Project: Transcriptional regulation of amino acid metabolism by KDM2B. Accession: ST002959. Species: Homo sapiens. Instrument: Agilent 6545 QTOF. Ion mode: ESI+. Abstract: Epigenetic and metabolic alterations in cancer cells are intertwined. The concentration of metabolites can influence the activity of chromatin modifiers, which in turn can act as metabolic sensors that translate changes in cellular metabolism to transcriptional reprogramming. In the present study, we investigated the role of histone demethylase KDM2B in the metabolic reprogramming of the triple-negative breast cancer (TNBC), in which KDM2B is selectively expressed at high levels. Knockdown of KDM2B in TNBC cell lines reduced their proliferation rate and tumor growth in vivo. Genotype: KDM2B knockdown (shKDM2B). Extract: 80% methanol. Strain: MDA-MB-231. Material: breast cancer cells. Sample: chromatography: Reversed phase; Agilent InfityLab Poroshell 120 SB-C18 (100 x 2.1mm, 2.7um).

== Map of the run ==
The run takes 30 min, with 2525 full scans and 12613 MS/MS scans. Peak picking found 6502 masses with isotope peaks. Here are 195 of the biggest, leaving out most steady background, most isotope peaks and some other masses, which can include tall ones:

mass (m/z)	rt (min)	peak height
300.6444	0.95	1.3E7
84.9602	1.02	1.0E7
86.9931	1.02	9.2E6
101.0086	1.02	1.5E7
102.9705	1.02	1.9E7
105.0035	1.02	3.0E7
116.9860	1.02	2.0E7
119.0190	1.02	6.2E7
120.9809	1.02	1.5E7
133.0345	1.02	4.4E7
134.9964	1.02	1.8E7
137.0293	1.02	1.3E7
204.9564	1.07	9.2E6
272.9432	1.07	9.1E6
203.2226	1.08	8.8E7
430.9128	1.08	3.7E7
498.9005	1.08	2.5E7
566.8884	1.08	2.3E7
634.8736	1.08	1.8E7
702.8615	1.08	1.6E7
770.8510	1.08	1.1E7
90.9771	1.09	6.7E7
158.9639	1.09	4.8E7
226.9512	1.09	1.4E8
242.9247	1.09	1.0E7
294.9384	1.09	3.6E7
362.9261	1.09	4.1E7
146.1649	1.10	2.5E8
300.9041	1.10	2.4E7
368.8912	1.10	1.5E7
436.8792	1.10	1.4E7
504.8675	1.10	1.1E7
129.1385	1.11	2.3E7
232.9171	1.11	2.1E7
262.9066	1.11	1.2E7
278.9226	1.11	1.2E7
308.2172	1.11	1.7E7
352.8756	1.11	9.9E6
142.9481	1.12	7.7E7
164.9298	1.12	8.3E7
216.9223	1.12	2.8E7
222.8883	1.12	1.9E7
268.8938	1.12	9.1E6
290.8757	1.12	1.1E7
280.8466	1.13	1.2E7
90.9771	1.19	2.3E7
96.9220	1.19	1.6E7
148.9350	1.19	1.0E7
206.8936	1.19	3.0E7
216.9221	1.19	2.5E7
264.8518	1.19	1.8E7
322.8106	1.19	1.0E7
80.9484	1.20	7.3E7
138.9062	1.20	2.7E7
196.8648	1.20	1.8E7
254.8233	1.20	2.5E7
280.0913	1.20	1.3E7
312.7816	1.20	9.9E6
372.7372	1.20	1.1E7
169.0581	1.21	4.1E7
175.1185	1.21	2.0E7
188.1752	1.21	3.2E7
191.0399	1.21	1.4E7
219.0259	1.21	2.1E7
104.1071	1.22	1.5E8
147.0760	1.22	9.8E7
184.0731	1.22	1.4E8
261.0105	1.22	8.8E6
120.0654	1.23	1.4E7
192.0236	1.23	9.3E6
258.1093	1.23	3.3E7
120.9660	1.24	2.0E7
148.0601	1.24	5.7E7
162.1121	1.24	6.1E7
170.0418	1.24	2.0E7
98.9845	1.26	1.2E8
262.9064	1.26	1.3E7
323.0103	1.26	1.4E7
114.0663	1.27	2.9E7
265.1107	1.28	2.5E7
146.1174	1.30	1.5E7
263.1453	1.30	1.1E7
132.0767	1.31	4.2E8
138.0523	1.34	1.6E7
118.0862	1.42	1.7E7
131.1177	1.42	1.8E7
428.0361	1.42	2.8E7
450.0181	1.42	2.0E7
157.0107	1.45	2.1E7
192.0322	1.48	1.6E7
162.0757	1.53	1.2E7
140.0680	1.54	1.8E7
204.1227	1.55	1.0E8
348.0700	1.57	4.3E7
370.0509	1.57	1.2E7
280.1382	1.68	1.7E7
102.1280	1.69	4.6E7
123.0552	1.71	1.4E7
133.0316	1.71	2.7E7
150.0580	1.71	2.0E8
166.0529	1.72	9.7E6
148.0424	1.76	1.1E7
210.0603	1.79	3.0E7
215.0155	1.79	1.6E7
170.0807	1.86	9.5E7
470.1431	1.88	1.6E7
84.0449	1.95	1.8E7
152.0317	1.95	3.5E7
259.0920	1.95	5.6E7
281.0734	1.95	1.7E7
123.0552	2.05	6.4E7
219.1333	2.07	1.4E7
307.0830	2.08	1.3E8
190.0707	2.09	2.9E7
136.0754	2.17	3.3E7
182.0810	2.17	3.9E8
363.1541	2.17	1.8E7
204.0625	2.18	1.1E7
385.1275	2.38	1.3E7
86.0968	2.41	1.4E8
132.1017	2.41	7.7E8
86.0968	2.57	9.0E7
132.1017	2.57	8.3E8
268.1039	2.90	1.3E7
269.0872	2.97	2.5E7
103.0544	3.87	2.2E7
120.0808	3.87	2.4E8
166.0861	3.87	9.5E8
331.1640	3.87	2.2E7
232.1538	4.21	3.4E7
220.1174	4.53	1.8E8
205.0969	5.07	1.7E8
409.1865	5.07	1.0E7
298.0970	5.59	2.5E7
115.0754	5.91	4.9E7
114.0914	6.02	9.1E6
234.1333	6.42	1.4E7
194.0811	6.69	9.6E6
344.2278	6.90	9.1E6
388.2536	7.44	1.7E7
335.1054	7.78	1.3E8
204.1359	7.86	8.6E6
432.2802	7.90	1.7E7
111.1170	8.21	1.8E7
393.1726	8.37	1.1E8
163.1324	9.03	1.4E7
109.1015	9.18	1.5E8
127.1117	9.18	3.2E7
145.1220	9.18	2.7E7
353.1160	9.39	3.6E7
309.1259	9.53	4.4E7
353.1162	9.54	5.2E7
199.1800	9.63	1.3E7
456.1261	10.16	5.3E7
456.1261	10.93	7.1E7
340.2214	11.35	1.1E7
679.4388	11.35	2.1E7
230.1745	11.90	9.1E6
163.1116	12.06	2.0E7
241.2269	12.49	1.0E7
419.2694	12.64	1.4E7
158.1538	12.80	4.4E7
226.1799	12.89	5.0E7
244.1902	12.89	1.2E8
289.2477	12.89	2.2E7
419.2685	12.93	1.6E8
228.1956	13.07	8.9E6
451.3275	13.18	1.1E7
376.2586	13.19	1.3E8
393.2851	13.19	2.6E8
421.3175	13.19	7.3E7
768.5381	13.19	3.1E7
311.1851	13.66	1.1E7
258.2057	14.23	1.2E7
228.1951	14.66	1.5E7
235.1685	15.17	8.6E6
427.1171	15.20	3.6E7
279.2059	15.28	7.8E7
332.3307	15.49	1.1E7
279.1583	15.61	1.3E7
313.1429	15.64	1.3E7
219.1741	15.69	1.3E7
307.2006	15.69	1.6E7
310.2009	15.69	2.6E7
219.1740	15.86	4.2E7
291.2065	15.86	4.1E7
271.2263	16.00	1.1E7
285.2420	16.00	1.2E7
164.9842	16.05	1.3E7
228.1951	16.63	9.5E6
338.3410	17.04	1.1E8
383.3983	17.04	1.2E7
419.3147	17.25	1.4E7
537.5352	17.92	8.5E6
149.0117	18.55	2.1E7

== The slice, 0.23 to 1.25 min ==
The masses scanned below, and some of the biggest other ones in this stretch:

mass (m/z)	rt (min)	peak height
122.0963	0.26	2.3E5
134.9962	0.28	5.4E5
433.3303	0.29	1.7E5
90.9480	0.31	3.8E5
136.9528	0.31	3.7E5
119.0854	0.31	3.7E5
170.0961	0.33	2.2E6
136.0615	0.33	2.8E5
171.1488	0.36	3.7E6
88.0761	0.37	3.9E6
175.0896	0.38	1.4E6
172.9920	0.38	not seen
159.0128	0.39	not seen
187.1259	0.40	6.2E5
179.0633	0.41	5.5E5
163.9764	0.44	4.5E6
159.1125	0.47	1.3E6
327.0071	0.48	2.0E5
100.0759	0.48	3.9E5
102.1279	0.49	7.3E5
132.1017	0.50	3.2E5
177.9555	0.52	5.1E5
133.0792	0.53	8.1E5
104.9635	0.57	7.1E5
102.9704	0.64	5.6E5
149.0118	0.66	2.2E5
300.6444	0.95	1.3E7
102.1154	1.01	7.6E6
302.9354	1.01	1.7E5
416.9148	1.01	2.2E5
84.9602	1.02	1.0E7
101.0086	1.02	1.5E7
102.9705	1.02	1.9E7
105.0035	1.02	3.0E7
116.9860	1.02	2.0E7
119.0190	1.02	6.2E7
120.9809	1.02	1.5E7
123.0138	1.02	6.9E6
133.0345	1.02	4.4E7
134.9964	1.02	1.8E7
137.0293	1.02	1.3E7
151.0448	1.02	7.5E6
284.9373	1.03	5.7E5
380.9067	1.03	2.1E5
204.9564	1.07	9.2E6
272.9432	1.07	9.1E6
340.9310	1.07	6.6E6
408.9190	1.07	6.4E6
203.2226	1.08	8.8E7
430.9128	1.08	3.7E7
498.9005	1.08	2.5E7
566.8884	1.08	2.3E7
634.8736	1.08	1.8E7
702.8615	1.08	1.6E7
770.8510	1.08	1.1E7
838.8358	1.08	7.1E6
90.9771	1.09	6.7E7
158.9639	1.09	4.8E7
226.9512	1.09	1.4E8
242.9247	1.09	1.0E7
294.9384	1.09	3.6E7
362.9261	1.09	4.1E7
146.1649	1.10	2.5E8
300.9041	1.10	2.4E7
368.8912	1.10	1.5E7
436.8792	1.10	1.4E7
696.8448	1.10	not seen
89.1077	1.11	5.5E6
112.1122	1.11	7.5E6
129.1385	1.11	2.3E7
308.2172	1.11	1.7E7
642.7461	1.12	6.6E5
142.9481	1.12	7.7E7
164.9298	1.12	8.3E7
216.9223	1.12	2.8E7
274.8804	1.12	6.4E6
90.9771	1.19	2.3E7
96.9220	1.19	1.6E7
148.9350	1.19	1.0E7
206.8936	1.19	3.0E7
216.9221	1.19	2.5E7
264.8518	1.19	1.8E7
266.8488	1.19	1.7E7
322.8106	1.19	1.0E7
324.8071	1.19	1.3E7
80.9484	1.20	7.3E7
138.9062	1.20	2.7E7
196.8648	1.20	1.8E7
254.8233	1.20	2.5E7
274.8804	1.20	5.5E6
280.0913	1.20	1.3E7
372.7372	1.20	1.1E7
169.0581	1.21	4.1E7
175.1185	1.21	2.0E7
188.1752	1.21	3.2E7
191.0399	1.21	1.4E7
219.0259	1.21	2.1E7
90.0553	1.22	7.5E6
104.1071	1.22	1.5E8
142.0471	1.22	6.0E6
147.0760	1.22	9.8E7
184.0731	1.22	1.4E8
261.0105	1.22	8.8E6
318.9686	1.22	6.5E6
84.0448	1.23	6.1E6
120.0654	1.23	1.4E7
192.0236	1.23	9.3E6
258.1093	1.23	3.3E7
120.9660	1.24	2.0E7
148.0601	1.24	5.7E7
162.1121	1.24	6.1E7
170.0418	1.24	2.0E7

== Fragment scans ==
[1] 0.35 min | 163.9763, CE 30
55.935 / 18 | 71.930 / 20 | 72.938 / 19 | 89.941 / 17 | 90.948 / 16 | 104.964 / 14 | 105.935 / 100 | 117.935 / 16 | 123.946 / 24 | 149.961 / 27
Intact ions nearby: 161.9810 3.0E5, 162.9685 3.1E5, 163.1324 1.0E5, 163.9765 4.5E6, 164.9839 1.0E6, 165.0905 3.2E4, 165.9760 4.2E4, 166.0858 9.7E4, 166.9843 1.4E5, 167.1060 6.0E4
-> Likely inorganic or metal-containing ion. (p = 0.80)

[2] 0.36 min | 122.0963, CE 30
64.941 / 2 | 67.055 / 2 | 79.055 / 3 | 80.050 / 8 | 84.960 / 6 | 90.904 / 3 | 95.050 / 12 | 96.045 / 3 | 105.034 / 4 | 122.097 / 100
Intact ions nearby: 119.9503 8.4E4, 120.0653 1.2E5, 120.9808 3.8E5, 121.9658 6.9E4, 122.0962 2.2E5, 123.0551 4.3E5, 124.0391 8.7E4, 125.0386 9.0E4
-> Losses from the precursor: C3H6 to 80.050. Ion formula C8H12N+; adduct and structure open. This scan alone may not settle the call.

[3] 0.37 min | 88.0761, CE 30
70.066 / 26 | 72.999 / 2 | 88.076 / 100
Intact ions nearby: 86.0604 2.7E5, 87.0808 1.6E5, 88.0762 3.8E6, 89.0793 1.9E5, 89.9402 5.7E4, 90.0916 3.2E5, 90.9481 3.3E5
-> Losses from the precursor: H2O to 70.066. Ion formula C4H10NO+; adduct and structure open. (p = 0.92).
Chance of each structure:
Diethanolamine, OCCNCCO as [M+H-H2O]+ (0.28)
1,2-dimethylaziridin-2-ol, CN1CC1(C)O as [M+H]+ (0.05)
2-(1-Aziridinyl)ethanol, OCCN1CC1 as [M+H]+ (0.04)
other (0.63)

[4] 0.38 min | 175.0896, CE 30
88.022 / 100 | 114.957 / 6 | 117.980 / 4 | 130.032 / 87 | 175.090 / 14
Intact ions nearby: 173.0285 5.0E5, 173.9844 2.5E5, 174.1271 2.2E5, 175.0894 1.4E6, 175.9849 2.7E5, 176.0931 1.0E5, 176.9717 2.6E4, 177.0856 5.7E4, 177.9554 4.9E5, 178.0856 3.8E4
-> Losses from the precursor: C2H7N to 130.032. Fragment formulas: 130.032 C5H8NOS+, 88.022 C3H6NS+. Likely formula C7H14N2OS ([M+H]+, ion C7H15N2OS+). (p = 0.89).
Chance of each structure for C7H14N2OS [M+H]+:
N,N-dimethylmorpholine-4-carbothioamide, CN(C)C(=S)N1CCOCC1 (0.37)
other (0.63)

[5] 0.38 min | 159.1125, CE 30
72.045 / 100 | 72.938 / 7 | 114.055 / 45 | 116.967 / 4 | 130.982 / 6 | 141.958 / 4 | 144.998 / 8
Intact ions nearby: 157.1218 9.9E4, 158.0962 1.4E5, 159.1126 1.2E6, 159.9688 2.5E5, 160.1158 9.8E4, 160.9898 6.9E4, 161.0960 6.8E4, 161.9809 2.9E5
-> Losses from the precursor: C2H7N to 114.055. Tentatively N,N-dimethylmorpholine-4-carboxamide, CN(C)C(=O)N1CCOCC1 or a related isomer (C7H14N2O2, [M+H]+). (p = 0.51).
Chance of each structure for C7H14N2O2 [M+H]+:
N,N-dimethylmorpholine-4-carboxamide, CN(C)C(=O)N1CCOCC1 (0.40)
other (0.60)

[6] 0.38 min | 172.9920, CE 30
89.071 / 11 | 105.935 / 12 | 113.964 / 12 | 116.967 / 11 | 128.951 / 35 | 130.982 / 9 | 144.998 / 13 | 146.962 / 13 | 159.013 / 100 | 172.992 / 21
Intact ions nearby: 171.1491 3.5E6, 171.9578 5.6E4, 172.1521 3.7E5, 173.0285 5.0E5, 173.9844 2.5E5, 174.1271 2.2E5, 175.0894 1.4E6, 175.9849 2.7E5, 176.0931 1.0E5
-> Likely inorganic or metal-containing ion. (p = 0.80)

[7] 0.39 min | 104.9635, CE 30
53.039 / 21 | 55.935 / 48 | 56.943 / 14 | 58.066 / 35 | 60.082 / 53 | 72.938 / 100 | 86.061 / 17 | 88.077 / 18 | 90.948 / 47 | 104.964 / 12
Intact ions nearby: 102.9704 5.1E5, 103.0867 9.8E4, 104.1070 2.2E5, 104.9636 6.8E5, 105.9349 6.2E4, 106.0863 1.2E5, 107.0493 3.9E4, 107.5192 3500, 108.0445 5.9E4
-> Likely iron adduct ion: FeCH5O2+. (p = 0.97)

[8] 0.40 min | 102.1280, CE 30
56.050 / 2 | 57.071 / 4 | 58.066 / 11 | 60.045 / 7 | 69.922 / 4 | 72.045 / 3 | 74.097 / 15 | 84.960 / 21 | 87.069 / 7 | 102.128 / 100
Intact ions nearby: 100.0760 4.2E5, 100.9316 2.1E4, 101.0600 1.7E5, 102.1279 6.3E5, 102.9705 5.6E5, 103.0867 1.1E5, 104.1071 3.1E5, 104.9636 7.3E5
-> Losses from the precursor: C2H4 to 74.097, C2H7N to 57.071. Fragments: 74.097 C4H12N+, 58.066 C3H8N+, 57.071 C4H9+. Tentative composition C6H16N+.

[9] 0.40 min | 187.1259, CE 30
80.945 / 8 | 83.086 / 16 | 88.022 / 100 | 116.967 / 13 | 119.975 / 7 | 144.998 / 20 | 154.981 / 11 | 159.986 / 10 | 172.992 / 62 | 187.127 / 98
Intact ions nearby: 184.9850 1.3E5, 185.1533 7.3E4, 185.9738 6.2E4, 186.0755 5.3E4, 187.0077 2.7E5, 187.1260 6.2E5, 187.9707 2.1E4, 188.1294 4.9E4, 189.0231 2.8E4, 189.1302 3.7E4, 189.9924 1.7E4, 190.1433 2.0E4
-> Likely formula C9H18N2S ([M+H]+, ion C9H19N2S+). (p = 0.75).
Chance of each structure for C9H18N2S [M+H]+:
3-cyclohexyl-1,1-dimethylthiourea, CN(C)C(=S)NC1CCCCC1 (0.36)
other (0.64)

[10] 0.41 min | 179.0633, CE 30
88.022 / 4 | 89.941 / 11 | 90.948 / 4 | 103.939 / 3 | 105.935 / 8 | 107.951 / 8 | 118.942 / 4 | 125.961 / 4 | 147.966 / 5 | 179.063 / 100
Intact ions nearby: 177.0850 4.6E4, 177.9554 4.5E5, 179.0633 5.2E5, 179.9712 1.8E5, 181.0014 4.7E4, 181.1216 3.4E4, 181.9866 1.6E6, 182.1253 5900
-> Likely inorganic or metal-containing ion. (p = 0.80)

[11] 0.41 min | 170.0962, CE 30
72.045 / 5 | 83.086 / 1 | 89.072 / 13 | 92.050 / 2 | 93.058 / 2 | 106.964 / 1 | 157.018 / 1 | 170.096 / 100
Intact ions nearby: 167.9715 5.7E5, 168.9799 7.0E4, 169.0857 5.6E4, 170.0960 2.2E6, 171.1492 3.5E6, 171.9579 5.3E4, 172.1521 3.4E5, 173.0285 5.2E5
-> Losses from the precursor: C6H6 to 92.050. Ion formula C12H12N+; adduct and structure open.

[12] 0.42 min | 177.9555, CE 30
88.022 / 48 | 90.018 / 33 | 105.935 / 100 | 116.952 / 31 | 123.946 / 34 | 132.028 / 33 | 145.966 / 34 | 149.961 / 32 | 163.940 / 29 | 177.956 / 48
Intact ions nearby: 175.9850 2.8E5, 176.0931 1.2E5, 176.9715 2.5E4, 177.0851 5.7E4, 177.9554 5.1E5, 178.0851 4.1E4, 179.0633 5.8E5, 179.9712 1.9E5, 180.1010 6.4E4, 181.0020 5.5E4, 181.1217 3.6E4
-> Likely inorganic or metal-containing ion. (p = 0.80)

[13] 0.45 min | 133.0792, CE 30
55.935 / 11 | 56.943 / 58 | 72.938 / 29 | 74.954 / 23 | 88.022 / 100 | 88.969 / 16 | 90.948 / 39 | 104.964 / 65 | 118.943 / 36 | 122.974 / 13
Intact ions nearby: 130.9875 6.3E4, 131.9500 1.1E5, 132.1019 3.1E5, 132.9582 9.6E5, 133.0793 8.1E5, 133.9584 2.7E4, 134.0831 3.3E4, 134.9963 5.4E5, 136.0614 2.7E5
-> Losses from the precursor: C2H7N to 88.022. Tentative composition C5H13N2S+. Much of the strong signal is not assigned to this ion. The spectrum may be mixed.

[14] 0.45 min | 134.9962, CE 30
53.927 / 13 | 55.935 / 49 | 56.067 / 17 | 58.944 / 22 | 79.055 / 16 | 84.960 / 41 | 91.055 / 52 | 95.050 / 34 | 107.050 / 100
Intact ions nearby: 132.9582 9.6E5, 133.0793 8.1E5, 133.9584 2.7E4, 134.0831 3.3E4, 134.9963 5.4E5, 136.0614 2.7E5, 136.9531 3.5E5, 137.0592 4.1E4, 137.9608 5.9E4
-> Formula: undetermined. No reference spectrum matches.

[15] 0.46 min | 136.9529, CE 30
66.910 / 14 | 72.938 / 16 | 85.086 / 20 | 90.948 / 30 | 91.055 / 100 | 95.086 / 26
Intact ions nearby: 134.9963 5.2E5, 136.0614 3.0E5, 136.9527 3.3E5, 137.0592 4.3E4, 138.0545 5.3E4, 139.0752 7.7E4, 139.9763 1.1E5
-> Likely iron adduct ion: FeCH5O4+. This scan alone may not settle the call. (p = 0.93)

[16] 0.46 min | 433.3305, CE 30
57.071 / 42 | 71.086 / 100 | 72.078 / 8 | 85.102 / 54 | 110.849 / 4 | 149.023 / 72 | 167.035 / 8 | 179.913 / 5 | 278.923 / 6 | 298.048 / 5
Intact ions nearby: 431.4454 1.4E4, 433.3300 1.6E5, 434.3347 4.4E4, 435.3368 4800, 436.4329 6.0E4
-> Tentative composition C27H45O4+. The call may need more than this one scan. (p = 0.79)

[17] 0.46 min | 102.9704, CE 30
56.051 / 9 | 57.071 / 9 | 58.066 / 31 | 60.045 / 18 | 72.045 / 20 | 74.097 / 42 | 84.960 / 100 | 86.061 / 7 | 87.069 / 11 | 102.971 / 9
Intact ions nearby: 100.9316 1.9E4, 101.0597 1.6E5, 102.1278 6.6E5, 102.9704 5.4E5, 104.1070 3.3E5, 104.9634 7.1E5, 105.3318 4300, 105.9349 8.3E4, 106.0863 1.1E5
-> Losses from the precursor: H2O to 84.960. Formula: undetermined. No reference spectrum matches.

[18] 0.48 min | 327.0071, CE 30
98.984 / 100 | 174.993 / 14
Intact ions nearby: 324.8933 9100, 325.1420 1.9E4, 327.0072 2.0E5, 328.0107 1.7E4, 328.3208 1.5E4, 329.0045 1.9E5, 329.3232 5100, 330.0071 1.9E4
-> Tentative composition C9H19Cl3O4P+. (p = 0.87). Class: Organic phosphoric acids and derivatives.
Chance of each structure for C9H18Cl3O4P [M+H]+:
Tris(1-chloro-2-propyl)phosphate, CC(CCl)OP(=O)(OC(C)CCl)OC(C)CCl (0.28)
Tris(2-chloropropyl) phosphate, CC(Cl)COP(=O)(OCC(C)Cl)OCC(C)Cl (0.13)
other (0.59)

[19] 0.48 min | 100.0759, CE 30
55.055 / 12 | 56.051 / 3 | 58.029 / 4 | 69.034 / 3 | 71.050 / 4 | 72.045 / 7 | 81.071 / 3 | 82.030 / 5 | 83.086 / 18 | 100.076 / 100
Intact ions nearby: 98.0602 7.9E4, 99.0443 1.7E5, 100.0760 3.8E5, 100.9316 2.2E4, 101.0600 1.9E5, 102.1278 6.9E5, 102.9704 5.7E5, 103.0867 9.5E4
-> Losses from the precursor: C2H4 to 72.045, CH5N to 69.034, C3H6 to 58.029, CH3NO to 55.055. Tentative composition C5H10NO+. (p = 0.85)

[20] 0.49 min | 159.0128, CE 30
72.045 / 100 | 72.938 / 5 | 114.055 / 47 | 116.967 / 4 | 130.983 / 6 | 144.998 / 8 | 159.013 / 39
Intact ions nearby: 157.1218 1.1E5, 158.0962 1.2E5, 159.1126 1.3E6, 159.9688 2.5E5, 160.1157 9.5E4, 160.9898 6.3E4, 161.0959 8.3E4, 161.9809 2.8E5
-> Likely inorganic or metal-containing ion. This scan alone may not settle the call. (p = 0.78)

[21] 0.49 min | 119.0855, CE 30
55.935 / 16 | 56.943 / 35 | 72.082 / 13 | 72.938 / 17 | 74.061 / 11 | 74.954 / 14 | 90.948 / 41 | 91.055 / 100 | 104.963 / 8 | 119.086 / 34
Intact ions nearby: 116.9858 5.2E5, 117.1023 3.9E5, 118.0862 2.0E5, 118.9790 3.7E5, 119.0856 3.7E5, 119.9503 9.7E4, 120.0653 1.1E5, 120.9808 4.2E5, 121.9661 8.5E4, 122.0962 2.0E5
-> Losses from the precursor: C2H4 to 91.055. Ion formula C9H11+; adduct and structure open. Possibly formed in the source. The spectrum may be mixed.

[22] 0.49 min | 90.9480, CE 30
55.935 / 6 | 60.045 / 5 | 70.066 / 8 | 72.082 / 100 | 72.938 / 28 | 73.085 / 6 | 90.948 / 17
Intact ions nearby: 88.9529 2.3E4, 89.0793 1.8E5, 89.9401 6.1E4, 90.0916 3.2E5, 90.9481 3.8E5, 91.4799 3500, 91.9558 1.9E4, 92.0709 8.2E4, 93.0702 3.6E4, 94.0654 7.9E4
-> Losses from the precursor: H2O to 72.938. Formula: undetermined. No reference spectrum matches.

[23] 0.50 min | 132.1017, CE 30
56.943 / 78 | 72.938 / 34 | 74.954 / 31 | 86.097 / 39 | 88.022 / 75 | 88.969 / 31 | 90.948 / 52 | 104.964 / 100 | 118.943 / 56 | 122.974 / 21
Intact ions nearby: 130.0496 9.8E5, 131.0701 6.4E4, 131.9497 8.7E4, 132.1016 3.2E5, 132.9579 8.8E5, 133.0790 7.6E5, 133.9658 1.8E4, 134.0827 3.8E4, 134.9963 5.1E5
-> Losses from the precursor: CH2O2 to 86.097. Ion formula C6H14NO2+; adduct and structure open. Much of the strong signal is not assigned to this ion.

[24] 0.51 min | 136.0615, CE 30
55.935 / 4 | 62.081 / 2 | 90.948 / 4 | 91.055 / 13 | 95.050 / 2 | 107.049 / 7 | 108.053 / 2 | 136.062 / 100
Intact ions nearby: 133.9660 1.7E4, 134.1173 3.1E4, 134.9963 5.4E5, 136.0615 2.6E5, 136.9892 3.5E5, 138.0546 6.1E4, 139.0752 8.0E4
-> Tentative composition C5H6N5+.

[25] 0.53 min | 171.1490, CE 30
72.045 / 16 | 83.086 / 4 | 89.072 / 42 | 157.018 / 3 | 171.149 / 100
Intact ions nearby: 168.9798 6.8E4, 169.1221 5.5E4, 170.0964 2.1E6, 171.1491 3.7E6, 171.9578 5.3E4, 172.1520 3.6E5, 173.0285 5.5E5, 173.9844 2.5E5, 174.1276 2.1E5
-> Tentatively 3-Cyclohexyl-1,1-dimethylurea, CN(C)C(=O)NC1CCCCC1 (C9H18N2O, [M+H]+). (p = 0.65).
Chance of each structure for C9H18N2O [M+H]+:
3-Cyclohexyl-1,1-dimethylurea, CN(C)C(=O)NC1CCCCC1 (0.65)
other (0.35)

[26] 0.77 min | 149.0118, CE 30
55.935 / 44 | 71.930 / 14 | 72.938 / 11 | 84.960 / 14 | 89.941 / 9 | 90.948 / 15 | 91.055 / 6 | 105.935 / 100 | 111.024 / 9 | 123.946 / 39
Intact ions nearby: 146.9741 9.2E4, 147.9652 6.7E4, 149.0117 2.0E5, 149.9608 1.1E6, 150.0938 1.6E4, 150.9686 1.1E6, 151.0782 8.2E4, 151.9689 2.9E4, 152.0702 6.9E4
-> Likely inorganic or metal-containing ion. (p = 0.80)

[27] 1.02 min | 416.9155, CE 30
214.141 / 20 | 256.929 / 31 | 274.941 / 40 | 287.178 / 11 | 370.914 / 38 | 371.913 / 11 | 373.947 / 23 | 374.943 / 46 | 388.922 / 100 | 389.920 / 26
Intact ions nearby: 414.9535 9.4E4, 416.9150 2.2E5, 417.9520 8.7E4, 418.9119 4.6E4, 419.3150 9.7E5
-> Likely inorganic or metal-containing ion. (p = 0.80)

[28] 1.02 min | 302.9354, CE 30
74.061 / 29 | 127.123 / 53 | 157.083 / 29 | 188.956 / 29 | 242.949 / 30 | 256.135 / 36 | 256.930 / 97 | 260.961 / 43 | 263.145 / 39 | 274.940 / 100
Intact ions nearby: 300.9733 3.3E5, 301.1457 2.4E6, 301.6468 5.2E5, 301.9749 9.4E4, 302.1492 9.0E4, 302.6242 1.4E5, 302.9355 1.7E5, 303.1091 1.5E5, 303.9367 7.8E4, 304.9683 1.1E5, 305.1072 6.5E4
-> Low-mass fragments fit 74.061 C3H8NO+. Formula: undetermined. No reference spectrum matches. The spectrum may be mixed.

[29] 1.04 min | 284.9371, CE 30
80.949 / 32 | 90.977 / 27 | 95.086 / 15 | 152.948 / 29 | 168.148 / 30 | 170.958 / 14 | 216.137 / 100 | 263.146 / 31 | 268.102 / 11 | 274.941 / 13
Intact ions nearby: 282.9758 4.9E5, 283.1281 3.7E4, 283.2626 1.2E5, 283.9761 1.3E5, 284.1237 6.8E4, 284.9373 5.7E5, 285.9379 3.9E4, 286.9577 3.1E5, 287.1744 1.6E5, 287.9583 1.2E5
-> Formula: undetermined. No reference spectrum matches.

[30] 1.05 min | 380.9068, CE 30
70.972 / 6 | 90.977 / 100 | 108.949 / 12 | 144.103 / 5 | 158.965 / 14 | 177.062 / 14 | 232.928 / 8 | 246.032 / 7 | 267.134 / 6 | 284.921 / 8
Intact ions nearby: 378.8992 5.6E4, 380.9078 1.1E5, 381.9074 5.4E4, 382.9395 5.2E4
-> Likely inorganic or metal-containing ion. (p = 0.65)

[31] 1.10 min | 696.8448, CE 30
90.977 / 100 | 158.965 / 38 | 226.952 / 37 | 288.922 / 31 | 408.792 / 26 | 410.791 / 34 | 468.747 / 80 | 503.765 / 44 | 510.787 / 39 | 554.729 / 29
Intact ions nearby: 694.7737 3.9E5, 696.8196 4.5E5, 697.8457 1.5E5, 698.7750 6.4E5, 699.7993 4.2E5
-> Likely inorganic or metal-containing ion. (p = 0.80)

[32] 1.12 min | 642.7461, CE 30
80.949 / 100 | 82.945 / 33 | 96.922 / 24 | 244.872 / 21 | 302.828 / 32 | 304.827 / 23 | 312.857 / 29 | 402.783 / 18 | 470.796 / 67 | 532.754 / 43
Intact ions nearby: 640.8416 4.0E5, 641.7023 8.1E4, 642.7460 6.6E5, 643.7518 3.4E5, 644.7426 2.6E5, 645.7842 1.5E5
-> Likely inorganic or metal-containing ion. (p = 0.80)

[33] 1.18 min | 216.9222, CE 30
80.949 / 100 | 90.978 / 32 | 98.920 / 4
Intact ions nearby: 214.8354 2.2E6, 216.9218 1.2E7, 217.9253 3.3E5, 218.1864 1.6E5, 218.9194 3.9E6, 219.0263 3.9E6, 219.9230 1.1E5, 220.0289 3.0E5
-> Likely salt cluster ion: C2O2ClF3Na3+. (p = 0.97)

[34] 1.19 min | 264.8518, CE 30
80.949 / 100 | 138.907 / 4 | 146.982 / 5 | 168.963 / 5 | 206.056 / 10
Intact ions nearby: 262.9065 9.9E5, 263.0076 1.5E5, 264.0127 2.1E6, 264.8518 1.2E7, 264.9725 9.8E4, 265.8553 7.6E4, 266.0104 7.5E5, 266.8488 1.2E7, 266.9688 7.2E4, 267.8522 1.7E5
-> Likely inorganic or metal-containing ion. (p = 0.80)

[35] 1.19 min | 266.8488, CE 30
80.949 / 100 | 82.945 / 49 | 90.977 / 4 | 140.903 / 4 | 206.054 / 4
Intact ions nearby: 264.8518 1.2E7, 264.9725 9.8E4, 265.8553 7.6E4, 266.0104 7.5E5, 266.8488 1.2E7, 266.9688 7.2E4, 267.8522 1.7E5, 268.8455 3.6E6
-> Likely inorganic or metal-containing ion. (p = 0.80)

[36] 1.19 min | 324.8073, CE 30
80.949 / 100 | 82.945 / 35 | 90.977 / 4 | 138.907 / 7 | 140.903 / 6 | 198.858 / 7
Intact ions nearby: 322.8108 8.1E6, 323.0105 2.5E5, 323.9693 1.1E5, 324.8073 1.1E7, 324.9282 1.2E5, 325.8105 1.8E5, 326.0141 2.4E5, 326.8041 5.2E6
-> Likely inorganic or metal-containing ion. (p = 0.80)

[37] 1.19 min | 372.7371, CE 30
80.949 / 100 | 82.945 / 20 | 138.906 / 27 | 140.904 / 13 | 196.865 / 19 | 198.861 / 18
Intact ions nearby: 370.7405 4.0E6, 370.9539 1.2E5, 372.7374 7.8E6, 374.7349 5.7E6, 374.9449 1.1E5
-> Likely inorganic or metal-containing ion. (p = 0.80)

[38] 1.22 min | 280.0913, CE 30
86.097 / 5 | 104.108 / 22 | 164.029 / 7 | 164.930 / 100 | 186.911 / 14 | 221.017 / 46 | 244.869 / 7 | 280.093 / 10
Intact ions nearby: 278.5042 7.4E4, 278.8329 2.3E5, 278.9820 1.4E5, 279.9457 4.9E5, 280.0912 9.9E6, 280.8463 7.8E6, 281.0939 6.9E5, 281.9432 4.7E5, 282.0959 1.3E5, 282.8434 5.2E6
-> Peaks explained: 104.108 C5H14NO+, 86.097 C5H12N+. Ion formula C8H20NNaO6P+; adduct and structure open. Much of the strong signal is not assigned to this ion.

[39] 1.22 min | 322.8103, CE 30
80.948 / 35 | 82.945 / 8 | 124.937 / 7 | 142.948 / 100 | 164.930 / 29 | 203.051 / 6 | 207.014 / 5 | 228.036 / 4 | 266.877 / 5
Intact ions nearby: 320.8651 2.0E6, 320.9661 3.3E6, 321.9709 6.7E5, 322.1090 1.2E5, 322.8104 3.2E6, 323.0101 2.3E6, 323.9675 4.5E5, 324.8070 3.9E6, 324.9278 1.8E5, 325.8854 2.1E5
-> Likely inorganic or metal-containing ion. (p = 0.80)

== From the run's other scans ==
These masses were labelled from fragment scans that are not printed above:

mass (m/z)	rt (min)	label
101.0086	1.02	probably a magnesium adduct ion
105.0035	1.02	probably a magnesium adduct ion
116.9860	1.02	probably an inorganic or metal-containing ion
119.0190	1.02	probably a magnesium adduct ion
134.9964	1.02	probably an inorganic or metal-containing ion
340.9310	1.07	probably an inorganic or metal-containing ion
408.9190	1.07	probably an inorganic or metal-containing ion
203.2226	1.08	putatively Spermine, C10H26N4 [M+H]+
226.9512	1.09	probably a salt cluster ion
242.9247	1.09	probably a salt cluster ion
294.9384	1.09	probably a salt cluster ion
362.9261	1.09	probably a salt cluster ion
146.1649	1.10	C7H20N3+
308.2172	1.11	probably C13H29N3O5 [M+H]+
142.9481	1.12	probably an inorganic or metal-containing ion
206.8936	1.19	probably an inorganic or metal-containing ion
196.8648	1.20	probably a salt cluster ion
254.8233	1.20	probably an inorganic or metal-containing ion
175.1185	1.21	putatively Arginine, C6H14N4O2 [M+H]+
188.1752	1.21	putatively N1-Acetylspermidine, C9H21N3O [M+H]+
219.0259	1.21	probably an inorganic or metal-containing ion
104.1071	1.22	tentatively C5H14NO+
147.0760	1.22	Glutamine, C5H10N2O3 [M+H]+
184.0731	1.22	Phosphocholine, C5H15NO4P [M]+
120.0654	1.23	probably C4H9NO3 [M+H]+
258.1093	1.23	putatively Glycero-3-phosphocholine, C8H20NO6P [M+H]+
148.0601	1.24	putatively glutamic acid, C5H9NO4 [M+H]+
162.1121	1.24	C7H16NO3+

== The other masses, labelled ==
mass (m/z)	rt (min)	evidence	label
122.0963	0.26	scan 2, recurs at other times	probably C8H12N+ (perhaps background, or a peak's tail)
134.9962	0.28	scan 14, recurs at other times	unknown (perhaps background, or a peak's tail)
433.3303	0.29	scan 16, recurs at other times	tentatively C27H45O4+ (perhaps background, or a peak's tail)
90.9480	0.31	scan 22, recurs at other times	unknown (perhaps background, or a peak's tail)
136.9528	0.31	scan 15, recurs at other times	probably an iron adduct ion (perhaps background, or a peak's tail)
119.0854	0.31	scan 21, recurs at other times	probably C9H11+ (the spectrum may be mixed) (perhaps background, or a peak's tail)
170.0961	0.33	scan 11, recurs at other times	probably C12H12N+ (perhaps background, or a peak's tail)
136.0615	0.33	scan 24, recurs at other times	tentatively C5H6N5+ (perhaps background, or a peak's tail)
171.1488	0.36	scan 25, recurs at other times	tentatively 3-Cyclohexyl-1,1-dimethylurea, C9H18N2O [M+H]+ (perhaps background, or a peak's tail)
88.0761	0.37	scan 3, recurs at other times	C4H10NO+ (perhaps background, or a peak's tail)
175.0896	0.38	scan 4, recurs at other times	probably C7H14N2OS [M+H]+ (perhaps background, or a peak's tail)
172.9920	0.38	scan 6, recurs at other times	probably an inorganic or metal-containing ion (not in the survey scan, so doubtful) (perhaps background, or a peak's tail)
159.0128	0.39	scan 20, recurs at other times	probably an inorganic or metal-containing ion (not in the survey scan, so doubtful) (perhaps background, or a peak's tail)
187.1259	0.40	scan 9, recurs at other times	probably C9H18N2S [M+H]+ (perhaps background, or a peak's tail)
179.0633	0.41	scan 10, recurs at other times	probably an inorganic or metal-containing ion (perhaps background, or a peak's tail)
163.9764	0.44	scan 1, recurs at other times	probably an inorganic or metal-containing ion (perhaps background, or a peak's tail)
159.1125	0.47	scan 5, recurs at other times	tentatively N,N-dimethylmorpholine-4-carboxamide or an isomer, C7H14N2O2 [M+H]+ (perhaps background, or a peak's tail)
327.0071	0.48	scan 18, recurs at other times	tentatively C9H19Cl3O4P+ (perhaps background, or a peak's tail)
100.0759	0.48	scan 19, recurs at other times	tentatively C5H10NO+ (perhaps background, or a peak's tail)
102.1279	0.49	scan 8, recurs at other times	tentatively C6H16N+ (perhaps background, or a peak's tail)
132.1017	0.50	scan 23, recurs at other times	probably C6H14NO2+ (the spectrum may be mixed) (perhaps background, or a peak's tail)
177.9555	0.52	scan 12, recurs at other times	probably an inorganic or metal-containing ion (perhaps background, or a peak's tail)
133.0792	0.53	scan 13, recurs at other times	tentatively C5H13N2S+ (the spectrum may be mixed) (perhaps background, or a peak's tail)
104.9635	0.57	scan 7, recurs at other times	probably an iron adduct ion (perhaps background, or a peak's tail)
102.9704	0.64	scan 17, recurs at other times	unknown (perhaps background, or a peak's tail)
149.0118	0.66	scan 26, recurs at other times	probably an inorganic or metal-containing ion (perhaps background, or a peak's tail)
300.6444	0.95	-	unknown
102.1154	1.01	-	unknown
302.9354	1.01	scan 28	unknown
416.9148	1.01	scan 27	probably an inorganic or metal-containing ion
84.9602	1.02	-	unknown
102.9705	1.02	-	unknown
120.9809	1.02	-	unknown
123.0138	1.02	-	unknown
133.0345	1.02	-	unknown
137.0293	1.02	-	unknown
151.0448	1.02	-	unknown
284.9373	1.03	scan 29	unknown
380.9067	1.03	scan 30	probably an inorganic or metal-containing ion
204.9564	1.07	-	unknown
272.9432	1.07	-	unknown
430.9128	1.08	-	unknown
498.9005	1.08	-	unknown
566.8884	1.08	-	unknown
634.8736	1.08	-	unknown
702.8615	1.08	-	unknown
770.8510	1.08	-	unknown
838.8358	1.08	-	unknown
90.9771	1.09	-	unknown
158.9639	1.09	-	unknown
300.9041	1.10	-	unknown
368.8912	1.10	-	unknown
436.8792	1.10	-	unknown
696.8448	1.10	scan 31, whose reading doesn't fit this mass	unknown
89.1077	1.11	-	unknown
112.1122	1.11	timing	probably [M+H-NH3]+ of the molecule that gives 146.1649 (C7H16N2)
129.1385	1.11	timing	probably [M+H]+ of the molecule that gives 146.1649 (C7H16N2)
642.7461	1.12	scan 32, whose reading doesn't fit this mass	unknown
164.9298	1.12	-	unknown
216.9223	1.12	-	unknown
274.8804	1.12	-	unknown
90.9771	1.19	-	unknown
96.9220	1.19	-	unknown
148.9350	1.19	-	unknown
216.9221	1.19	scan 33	probably a salt cluster ion
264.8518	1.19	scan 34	probably an inorganic or metal-containing ion
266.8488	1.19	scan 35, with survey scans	probably an isotope peak of 264.8518
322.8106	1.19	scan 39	probably an inorganic or metal-containing ion
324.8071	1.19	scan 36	probably an inorganic or metal-containing ion
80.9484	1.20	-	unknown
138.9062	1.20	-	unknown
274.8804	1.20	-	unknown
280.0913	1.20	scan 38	probably C8H20NNaO6P+ (the spectrum may be mixed)
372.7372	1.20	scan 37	probably an inorganic or metal-containing ion
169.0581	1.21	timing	probably [M+Na]+ of the molecule that gives 147.0760 (Glutamine)
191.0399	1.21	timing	probably [M+2Na-H]+ of the molecule that gives 147.0760 (Glutamine)
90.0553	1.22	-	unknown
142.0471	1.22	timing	probably [M+Na]+ of the molecule that gives 120.0654 (C4H9NO3)
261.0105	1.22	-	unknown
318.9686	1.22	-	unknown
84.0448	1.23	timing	probably [M+H-2H2O]+ of the molecule that gives 120.0654 (C4H9NO3)
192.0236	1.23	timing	probably [M+2Na-H]+ of the molecule that gives 148.0601 (putatively glutamic acid)
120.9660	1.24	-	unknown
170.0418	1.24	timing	probably [M+Na]+ of the molecule that gives 148.0601 (putatively glutamic acid)

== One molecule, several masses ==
- At 1.10 min, 3 masses probably come from one molecule, C7H16N2: 146.1649 [M+NH4]+, 129.1385 [M+H]+ and 112.1122 [M+H-NH3]+.
- At 1.22 min, 3 masses probably come from one molecule, Glutamine (C5H10N2O3): 147.0760 [M+H]+, 169.0581 [M+Na]+ and 191.0399 [M+2Na-H]+.
- At 1.23 min, 3 masses probably come from one molecule, C4H9NO3: 120.0654 [M+H]+, 142.0471 [M+Na]+ and 84.0448 [M+H-2H2O]+.
- At 1.24 min, 3 masses probably come from one molecule, putatively glutamic acid (C5H9NO4): 148.0601 [M+H]+, 170.0418 [M+Na]+ and 192.0236 [M+2Na-H]+.